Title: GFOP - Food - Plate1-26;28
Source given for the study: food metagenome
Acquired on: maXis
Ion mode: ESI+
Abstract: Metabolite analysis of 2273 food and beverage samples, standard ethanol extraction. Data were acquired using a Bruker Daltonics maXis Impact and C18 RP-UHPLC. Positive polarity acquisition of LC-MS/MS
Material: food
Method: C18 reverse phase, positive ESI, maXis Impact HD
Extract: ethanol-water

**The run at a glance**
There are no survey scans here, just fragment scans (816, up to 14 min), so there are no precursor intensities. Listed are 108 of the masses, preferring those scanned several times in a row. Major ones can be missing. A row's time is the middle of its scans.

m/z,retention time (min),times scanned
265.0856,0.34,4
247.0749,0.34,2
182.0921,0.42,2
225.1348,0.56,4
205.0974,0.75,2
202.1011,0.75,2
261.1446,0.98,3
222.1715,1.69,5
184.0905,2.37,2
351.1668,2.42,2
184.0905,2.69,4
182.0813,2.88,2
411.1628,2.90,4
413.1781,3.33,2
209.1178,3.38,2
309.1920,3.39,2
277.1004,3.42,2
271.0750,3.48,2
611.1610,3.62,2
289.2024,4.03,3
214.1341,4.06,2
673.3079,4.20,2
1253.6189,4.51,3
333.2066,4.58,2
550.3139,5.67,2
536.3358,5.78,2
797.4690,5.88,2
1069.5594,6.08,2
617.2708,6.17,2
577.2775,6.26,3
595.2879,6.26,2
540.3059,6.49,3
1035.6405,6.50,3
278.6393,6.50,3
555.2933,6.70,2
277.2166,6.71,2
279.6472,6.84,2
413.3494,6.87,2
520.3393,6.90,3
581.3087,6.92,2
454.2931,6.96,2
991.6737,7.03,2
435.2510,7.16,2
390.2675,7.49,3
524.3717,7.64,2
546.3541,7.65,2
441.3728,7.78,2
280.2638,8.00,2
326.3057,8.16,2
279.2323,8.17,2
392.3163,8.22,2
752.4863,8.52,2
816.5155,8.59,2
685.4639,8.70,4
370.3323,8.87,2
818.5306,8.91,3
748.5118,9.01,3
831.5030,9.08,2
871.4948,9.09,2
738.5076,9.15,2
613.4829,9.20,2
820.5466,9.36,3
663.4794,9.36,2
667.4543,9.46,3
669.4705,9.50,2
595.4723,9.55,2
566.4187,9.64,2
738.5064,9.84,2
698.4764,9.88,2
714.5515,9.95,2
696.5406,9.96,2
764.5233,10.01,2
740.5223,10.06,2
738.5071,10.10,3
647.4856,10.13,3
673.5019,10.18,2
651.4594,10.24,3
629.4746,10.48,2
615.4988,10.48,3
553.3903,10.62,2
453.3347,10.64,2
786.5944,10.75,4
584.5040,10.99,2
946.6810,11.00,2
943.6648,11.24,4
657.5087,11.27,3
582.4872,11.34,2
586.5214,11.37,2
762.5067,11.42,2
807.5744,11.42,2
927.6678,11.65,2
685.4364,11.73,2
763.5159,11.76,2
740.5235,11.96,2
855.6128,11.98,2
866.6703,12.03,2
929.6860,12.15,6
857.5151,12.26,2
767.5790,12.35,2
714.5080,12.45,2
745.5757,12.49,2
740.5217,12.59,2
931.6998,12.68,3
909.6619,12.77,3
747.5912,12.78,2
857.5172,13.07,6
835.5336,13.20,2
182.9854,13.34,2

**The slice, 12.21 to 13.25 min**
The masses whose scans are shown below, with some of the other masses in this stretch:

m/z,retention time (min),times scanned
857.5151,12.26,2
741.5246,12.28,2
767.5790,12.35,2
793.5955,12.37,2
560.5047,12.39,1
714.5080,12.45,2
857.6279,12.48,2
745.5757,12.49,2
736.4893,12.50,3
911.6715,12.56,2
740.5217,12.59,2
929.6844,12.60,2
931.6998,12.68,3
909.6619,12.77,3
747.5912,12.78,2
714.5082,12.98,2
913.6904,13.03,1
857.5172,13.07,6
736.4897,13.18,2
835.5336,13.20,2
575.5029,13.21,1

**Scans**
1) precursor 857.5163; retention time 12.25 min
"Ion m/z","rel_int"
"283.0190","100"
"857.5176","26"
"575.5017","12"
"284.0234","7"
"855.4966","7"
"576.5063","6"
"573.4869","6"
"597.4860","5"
C43H79NaO13P+; most likely C43H79O13P as [M+Na]+. No structure assigned. Likely class: Glycerophospholipids.
Peaks:
- 857.5176: C43H79NaO13P+ (precursor)
- 283.0190: C6H13NaO9P+

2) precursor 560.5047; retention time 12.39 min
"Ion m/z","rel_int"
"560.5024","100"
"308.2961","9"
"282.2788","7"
Ion formula probably C36H66NO3+. Likely class: Sphingolipids.
Peaks:
- 560.5024: C36H66NO3+ (precursor)
- 308.2961: C20H38NO+
- 282.2788: C18H36NO+

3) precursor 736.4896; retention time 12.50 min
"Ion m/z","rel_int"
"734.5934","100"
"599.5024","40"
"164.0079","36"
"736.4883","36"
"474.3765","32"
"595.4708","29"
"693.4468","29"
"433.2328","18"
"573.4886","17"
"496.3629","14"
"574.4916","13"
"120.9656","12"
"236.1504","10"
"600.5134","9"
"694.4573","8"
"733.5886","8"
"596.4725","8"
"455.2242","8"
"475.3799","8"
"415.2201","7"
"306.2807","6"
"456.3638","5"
The ion is C39H72NNaO8P+. Likely class: Glycerophospholipids.
Peaks:
- 736.4883: C39H72NNaO8P+ (precursor)
- 693.4468: C37H67NaO8P+ (loss of C2H5N)
- 600.5134: C35H71NO4P+
- 599.5024: C37H68NaO4+
- 573.4886: C37H65O4+
- 433.2328: C19H39NaO7P+
- 164.0079: C2H8NNaO4P+

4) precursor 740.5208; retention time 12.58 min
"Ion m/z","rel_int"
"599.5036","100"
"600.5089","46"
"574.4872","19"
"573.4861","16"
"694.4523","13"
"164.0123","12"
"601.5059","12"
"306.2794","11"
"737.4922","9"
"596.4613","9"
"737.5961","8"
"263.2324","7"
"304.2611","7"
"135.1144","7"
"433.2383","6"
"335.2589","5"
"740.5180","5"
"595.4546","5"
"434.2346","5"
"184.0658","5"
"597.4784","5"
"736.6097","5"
PE 36:4, C41H74NO8P, [M+H]+; phosphatidylethanolamine by its class-specific fragments.
Peaks:
- 740.5180: C41H75NO8P+ (precursor)
- 599.5036: C39H67O4+
- 573.4861: C37H65O4+
- 335.2589: C21H35O3+
- 306.2794: C20H36NO+

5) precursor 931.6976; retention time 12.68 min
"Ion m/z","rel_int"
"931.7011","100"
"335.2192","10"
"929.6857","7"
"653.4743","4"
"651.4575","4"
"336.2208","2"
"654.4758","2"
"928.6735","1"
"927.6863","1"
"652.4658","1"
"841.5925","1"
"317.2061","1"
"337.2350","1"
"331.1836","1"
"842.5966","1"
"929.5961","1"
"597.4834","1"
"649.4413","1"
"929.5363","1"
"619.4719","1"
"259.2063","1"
Ion formula probably C57H96NaO8+.
Peaks:
- 931.7011: C57H96NaO8+ (precursor)
- 653.4743: C39H66NaO6+
- 652.4658: C39H65NaO6+•
- 651.4575: C39H64NaO6+
- 597.4834: C37H66NaO4+
- 337.2350: C18H34NaO4+
- 335.2192: C18H32NaO4+
- 259.2063: C18H27O+

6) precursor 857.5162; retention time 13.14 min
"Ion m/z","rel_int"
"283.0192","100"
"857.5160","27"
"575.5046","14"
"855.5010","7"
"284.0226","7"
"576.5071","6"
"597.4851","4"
C43H79NaO13P+; most likely C43H79O13P as [M+Na]+. No structure assigned. Likely class: Glycerophospholipids.
Peaks:
- 857.5160: C43H79NaO13P+ (precursor)
- 575.5046: C37H67O4+
- 283.0192: C6H13NaO9P+

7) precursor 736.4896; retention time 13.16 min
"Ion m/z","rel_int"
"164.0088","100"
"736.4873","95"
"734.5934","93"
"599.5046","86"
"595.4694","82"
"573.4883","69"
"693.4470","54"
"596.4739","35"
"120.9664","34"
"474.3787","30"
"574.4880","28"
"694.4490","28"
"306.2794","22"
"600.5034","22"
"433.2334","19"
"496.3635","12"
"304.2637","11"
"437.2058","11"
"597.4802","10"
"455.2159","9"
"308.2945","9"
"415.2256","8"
The ion is C39H72NNaO8P+. Likely class: Glycerophospholipids.
Peaks:
- 736.4873: C39H72NNaO8P+ (precursor)
- 693.4470: C37H67NaO8P+ (loss of C2H5N)
- 595.4694: C37H64NaO4+
- 573.4883: C37H65O4+
- 455.2159: C21H37NaO7P+
- 437.2058: C21H35NaO6P+
- 415.2256: C21H36O6P+
- 308.2945: C20H38NO+
- 306.2794: C20H36NO+
- 304.2637: C20H34NO+
- 164.0088: C2H8NNaO4P+

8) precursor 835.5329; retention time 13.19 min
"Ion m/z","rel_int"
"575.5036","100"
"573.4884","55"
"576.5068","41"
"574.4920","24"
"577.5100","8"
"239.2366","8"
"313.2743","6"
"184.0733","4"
A weak lead: PI 34:2, C43H79O13P, [M+H]+.
Peaks:
- 575.5036: C37H67O4+
- 573.4884: C37H65O4+
- 313.2743: C19H37O3+
- 239.2366: C16H31O+

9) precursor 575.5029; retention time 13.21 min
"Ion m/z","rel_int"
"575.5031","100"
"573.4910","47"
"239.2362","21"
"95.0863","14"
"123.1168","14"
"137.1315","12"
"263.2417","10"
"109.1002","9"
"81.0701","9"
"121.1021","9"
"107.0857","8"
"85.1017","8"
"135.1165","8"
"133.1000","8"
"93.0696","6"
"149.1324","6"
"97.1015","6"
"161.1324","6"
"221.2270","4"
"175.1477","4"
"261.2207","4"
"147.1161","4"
Ion formula probably C37H67O4+.
Peaks:
- 575.5031: C37H67O4+ (precursor)
- 261.2207: C18H29O+
- 239.2362: C16H31O+
- 221.2270: C16H29+
- 175.1477: C13H19+
- 161.1324: C12H17+
- 149.1324: C11H17+
- 147.1161: C11H15+
- 135.1165: C10H15+
- 123.1168: C9H15+
- 121.1021: C9H13+
- 107.0857: C8H11+
- 97.1015: C7H13+
- 95.0863: C7H11+
- 93.0696: C7H9+
- 85.1017: C6H13+
- 81.0701: C6H9+

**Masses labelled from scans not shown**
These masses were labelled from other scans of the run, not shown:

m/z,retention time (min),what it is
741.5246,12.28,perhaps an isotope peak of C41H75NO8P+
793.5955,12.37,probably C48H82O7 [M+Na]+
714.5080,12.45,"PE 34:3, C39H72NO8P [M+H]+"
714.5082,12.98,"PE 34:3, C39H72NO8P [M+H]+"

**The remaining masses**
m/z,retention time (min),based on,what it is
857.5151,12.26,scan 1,probably C43H79O13P [M+Na]+
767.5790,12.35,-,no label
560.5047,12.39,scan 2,tentatively C36H66NO3+
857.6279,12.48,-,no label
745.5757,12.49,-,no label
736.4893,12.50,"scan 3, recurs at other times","C39H72NNaO8P+ (perhaps background, or a peak's tail)"
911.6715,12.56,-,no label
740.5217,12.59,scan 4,"PE 36:4, C41H74NO8P [M+H]+"
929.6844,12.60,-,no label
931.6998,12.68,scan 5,tentatively C57H96NaO8+
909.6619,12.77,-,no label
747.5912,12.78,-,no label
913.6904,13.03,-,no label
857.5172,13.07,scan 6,probably C43H79O13P [M+Na]+
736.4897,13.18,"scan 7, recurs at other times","C39H72NNaO8P+ (perhaps background, or a peak's tail)"
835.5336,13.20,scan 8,"tentatively PI 34:2, C43H79O13P [M+H]+"
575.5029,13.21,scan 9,tentatively C37H67O4+